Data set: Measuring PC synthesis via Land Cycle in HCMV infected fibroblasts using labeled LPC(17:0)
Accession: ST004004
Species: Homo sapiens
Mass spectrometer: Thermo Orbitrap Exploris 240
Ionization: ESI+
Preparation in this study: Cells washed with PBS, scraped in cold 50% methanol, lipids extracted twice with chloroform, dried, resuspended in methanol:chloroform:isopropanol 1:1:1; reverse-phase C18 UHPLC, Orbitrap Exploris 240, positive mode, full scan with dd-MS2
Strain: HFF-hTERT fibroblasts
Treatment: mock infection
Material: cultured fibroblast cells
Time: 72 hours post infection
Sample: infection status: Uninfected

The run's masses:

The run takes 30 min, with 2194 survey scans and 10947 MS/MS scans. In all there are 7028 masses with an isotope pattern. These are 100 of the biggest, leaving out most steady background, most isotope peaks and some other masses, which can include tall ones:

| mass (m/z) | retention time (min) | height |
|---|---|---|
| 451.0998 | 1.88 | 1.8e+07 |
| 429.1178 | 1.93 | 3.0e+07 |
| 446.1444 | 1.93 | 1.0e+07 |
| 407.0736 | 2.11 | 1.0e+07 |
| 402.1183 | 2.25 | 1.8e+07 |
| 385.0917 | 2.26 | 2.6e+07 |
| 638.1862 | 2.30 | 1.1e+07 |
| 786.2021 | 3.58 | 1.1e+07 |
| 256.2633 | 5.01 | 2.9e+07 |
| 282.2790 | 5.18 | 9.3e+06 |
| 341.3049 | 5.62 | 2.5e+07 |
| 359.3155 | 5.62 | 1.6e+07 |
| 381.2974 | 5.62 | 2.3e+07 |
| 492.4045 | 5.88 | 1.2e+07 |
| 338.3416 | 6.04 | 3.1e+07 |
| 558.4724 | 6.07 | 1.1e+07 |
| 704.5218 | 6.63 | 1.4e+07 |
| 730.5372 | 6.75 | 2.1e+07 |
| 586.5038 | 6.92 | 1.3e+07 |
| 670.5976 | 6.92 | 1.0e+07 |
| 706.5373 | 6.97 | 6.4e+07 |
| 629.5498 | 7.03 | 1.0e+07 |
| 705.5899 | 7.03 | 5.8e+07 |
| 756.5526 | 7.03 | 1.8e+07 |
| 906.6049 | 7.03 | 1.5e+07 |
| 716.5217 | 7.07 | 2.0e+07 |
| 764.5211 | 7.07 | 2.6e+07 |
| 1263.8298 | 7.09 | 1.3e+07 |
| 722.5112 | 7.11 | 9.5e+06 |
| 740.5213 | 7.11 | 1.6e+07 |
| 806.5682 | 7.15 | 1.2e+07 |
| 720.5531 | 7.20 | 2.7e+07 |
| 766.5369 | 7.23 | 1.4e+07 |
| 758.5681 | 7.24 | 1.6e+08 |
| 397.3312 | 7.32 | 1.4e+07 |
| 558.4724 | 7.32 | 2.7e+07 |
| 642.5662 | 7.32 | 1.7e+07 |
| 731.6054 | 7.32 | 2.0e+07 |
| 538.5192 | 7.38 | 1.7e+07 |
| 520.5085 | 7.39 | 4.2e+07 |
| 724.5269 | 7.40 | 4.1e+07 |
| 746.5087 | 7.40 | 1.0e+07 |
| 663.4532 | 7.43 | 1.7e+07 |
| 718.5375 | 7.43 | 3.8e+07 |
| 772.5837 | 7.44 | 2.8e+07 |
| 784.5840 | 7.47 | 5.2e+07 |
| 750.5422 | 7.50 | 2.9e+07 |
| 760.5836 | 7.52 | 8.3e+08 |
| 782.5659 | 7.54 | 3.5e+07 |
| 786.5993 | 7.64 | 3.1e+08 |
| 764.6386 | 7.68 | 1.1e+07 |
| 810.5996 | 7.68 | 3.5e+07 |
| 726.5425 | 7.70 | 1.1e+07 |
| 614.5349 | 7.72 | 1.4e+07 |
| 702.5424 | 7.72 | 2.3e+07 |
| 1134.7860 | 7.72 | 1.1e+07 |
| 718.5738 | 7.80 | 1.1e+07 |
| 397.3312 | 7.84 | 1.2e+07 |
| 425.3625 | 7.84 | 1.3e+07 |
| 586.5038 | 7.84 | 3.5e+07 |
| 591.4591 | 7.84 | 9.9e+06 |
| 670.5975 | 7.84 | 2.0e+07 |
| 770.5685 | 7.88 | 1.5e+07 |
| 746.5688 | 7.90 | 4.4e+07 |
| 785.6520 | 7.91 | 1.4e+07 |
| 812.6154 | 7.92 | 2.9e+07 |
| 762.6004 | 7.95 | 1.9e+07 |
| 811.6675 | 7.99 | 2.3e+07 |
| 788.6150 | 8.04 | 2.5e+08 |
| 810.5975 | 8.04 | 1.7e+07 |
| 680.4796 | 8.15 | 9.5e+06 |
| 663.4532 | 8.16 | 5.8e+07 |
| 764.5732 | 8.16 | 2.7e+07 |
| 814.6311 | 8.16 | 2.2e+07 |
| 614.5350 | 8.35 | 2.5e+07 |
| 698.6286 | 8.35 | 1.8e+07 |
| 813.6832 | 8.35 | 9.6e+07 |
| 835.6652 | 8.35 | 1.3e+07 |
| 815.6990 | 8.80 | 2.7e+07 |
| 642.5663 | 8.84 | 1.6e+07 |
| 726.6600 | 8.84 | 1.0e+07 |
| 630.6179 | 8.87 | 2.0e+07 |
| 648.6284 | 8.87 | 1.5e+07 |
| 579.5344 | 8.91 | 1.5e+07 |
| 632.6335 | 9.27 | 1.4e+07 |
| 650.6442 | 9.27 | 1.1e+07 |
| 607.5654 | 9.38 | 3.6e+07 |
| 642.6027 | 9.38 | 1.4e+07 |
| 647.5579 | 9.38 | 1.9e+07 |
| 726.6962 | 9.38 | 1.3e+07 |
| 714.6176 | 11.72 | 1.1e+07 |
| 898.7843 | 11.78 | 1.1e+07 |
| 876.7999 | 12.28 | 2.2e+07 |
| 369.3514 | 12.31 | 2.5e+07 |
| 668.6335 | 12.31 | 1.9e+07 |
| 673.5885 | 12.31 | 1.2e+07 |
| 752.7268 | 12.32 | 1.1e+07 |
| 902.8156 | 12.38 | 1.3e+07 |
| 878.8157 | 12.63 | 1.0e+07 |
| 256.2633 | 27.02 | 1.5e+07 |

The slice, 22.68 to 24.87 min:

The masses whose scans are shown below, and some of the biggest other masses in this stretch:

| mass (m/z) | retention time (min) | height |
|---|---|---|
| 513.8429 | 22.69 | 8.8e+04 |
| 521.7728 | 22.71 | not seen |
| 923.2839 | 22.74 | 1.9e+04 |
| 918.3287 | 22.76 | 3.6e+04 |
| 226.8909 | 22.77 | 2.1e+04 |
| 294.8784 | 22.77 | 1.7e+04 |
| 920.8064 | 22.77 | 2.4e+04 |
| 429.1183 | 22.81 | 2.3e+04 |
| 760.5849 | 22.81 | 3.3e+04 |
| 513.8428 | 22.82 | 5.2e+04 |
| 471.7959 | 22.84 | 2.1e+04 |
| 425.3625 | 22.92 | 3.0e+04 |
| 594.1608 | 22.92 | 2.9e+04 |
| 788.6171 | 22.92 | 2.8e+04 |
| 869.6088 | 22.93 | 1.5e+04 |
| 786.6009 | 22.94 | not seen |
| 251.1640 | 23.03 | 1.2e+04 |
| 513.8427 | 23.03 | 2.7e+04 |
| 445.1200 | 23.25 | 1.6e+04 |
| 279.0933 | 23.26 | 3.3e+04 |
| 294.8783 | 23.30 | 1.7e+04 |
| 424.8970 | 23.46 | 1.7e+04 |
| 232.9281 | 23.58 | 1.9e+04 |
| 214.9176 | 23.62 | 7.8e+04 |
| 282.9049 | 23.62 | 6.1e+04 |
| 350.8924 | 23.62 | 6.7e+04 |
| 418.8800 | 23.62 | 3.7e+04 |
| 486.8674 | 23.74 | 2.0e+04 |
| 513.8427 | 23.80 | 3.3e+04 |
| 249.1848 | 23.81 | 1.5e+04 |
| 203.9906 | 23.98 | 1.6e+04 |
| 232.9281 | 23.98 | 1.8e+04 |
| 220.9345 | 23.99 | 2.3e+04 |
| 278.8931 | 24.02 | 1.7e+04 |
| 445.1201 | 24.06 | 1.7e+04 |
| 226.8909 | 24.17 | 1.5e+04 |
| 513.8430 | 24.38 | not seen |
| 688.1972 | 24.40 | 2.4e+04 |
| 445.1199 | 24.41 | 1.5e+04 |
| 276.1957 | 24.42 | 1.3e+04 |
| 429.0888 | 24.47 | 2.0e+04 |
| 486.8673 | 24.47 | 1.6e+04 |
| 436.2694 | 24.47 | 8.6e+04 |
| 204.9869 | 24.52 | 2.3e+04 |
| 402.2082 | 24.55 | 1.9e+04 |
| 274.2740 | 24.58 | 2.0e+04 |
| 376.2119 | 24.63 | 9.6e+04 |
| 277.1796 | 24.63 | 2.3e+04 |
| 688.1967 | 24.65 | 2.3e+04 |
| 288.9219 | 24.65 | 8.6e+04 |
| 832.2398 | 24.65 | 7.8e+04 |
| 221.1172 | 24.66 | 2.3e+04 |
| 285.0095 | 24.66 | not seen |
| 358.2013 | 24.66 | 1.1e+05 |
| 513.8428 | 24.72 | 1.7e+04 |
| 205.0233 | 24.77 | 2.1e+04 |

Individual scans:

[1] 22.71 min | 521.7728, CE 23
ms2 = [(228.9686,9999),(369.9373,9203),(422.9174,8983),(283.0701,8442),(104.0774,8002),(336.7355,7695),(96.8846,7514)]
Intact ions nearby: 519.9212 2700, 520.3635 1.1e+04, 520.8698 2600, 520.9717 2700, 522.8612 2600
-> Reads as inorganic or metal-containing ion. Estimated probability 0.65.

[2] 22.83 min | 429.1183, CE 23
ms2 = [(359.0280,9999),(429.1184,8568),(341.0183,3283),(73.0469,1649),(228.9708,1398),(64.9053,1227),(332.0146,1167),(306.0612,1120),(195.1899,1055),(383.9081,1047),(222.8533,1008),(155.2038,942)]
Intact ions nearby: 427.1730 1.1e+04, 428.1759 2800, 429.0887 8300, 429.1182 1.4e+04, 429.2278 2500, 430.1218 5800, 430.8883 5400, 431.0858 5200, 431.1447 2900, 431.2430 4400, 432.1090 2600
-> Reads as siloxane background ion. Estimated probability 0.95.

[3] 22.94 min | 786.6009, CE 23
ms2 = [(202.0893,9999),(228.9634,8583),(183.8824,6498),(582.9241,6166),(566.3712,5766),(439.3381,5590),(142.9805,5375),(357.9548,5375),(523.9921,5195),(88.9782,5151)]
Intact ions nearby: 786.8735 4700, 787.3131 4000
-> Ion formula probably C44H85NO8P+. A better scan would help confirm this. Much of the strong signal is not assigned to this ion.

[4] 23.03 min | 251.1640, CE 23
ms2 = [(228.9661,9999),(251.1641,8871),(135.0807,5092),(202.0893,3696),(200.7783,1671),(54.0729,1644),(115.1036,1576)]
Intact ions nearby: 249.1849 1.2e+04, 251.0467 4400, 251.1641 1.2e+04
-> Ion formula probably C15H23O3+. A better scan would help confirm this.

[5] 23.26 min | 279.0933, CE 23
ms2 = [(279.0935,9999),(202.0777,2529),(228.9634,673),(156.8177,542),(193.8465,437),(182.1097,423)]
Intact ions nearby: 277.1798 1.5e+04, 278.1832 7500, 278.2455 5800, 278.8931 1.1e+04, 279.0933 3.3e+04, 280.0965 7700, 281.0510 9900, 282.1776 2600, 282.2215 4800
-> Candidate ion formulas, none certain: C19H16Cl+ 0.21. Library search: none.

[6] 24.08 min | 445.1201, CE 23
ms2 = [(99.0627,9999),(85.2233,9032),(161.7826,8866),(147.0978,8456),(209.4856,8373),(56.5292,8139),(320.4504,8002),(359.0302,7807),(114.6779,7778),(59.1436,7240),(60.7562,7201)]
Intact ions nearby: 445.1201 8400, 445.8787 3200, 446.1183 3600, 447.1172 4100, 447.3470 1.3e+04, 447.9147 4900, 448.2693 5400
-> Reads as siloxane background ion. A better scan would help confirm this. Estimated probability 0.93.

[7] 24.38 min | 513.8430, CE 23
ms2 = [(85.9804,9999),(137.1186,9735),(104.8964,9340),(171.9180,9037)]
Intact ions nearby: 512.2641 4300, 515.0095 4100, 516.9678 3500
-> Reads as inorganic or metal-containing ion. Estimated probability 0.65.

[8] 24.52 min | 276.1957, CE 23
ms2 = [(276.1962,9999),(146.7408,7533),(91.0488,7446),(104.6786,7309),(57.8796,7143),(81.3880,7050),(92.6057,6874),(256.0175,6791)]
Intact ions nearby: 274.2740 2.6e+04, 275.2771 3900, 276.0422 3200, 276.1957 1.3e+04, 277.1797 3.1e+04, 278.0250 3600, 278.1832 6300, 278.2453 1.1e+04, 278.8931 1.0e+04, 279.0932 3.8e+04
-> Composition C17H26NO2+; not identified further. A better scan would help confirm this. Much of the strong signal is not assigned to this ion.

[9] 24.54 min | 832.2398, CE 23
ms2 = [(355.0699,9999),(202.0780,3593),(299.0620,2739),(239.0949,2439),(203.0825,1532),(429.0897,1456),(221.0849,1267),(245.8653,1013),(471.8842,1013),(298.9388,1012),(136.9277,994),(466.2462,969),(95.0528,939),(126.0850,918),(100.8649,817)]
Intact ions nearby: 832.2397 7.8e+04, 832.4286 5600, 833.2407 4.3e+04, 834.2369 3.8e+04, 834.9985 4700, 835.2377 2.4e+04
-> Reads as siloxane background ion. A better scan would help confirm this. Estimated probability 0.93.

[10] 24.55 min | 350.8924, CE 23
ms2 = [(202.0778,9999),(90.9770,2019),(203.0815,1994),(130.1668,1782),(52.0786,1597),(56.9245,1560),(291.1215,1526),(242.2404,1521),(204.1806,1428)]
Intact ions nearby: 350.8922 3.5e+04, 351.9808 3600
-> Reads as inorganic or metal-containing ion. A better scan would help confirm this. Estimated probability 0.78.

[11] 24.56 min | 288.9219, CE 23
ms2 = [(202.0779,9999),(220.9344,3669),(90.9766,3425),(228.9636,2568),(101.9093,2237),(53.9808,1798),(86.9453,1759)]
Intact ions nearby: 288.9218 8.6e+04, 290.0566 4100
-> Reads as inorganic or metal-containing ion. Estimated probability 0.80.

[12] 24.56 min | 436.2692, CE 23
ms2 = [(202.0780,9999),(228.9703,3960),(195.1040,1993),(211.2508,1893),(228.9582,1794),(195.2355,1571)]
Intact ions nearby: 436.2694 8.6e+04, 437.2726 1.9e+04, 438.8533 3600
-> Ion formula probably C24H38NO6+. A better scan would help confirm this. Estimated probability 0.75.
Fragment ions: 195.1040 C14H13N+•; 202.0780 C16H10+•

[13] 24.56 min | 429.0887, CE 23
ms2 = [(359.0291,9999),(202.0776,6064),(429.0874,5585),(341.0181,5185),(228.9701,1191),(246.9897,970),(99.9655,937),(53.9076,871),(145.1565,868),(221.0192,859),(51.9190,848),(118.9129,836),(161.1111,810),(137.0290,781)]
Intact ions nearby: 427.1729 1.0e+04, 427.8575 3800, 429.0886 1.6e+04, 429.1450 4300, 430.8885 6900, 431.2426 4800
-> Reads as siloxane background ion. Estimated probability 0.95.

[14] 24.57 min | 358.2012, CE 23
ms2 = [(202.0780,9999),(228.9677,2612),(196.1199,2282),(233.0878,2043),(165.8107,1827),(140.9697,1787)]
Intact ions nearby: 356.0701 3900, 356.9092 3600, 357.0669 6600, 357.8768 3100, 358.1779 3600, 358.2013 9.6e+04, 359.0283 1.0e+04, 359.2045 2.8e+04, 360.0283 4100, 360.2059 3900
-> Composition C21H28NO4+; not identified further. A better scan would help confirm this. Much of the strong signal is not assigned to this ion.

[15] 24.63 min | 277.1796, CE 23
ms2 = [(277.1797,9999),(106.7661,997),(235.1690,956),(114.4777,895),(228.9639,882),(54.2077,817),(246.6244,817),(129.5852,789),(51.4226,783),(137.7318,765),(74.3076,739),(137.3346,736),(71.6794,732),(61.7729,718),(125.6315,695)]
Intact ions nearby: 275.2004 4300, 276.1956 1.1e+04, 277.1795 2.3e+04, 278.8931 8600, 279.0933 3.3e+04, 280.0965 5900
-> Ion formula probably C17H25O3+. A better scan would help confirm this.

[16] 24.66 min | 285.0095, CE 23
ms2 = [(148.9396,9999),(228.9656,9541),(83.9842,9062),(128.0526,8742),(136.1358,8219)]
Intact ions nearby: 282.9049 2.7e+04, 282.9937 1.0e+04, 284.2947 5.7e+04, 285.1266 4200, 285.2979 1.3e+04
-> Reads as inorganic or metal-containing ion. Estimated probability 0.65.

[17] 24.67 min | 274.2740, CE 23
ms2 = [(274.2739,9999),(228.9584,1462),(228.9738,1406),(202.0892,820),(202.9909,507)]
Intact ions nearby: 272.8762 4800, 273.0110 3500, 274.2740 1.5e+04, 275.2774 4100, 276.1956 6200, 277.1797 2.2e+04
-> Ion formula probably C16H36NO2+.

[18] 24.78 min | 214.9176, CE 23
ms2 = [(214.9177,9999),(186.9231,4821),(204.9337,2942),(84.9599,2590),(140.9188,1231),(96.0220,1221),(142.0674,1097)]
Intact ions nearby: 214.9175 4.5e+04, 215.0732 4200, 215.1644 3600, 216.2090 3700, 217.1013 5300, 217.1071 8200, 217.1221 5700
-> Reads as inorganic or metal-containing ion. Estimated probability 0.80.

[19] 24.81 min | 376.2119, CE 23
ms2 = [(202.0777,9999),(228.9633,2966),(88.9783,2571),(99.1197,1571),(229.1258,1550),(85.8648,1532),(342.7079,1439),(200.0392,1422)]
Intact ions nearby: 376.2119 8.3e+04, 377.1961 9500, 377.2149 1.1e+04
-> Ion formula probably C21H30NO5+. A better scan would help confirm this. Much of the strong signal is not assigned to this ion.

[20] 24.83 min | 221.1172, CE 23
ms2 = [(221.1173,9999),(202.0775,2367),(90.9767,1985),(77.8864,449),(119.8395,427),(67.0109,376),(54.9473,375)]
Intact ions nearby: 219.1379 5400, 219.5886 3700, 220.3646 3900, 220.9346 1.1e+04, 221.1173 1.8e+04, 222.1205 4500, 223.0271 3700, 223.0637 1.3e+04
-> Ion formula probably C13H17O3+. May be an in-source fragment.

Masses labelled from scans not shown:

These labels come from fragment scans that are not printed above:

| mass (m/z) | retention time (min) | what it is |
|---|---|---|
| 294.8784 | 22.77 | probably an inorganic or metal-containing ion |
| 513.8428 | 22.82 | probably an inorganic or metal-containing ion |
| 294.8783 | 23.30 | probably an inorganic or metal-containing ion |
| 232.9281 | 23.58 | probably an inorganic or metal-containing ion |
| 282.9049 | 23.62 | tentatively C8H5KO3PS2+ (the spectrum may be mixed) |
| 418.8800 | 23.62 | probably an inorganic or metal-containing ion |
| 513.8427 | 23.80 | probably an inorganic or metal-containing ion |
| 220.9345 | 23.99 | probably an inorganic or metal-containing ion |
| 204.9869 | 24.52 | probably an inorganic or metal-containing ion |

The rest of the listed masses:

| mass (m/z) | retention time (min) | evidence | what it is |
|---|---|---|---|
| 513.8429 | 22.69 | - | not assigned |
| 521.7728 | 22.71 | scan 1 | probably an inorganic or metal-containing ion (not in the survey scan, so doubtful) |
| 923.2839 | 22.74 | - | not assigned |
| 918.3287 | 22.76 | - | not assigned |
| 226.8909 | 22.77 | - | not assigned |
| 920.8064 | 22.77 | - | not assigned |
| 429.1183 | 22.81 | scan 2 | probably a siloxane background ion |
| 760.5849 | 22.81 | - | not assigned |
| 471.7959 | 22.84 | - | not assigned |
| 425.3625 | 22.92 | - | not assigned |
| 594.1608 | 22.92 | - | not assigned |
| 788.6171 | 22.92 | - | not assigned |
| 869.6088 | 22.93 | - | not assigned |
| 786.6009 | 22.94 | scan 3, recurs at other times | tentatively C44H85NO8P+ (the spectrum may be mixed) (not in the survey scan, so doubtful) (perhaps background, or a peak's tail) |
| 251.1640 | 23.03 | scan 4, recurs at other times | tentatively C15H23O3+ (perhaps background, or a peak's tail) |
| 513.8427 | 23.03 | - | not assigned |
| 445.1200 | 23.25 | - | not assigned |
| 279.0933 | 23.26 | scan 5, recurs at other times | not assigned (perhaps background, or a peak's tail) |
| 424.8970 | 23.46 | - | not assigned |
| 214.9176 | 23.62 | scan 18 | probably an inorganic or metal-containing ion |
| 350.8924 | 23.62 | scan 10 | probably an inorganic or metal-containing ion |
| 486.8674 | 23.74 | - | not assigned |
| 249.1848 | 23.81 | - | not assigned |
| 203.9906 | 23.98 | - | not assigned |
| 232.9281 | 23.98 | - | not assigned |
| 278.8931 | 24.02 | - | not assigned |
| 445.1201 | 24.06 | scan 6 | probably a siloxane background ion |
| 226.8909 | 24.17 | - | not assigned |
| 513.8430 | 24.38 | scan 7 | probably an inorganic or metal-containing ion (not in the survey scan, so doubtful) |
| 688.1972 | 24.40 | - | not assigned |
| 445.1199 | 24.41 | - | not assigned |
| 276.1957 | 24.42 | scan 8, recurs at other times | probably C17H26NO2+ (the spectrum may be mixed) (perhaps background, or a peak's tail) |
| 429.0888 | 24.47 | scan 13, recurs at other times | probably a siloxane background ion (perhaps background, or a peak's tail) |
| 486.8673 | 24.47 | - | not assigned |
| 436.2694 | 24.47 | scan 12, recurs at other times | tentatively C24H38NO6+ (perhaps background, or a peak's tail) |
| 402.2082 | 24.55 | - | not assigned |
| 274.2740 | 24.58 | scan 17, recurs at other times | tentatively C16H36NO2+ (perhaps background, or a peak's tail) |
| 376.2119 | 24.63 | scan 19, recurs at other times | tentatively C21H30NO5+ (the spectrum may be mixed) (perhaps background, or a peak's tail) |
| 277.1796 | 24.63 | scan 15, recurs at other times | tentatively C17H25O3+ (perhaps background, or a peak's tail) |
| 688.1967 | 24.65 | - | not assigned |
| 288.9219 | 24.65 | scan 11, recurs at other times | probably an inorganic or metal-containing ion (perhaps background, or a peak's tail) |
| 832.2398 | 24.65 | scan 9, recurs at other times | probably a siloxane background ion (perhaps background, or a peak's tail) |
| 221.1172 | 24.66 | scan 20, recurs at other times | tentatively C13H17O3+ (perhaps background, or a peak's tail) |
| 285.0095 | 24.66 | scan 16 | probably an inorganic or metal-containing ion (not in the survey scan, so doubtful) |
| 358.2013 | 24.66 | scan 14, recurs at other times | probably C21H28NO4+ (the spectrum may be mixed) (perhaps background, or a peak's tail) |
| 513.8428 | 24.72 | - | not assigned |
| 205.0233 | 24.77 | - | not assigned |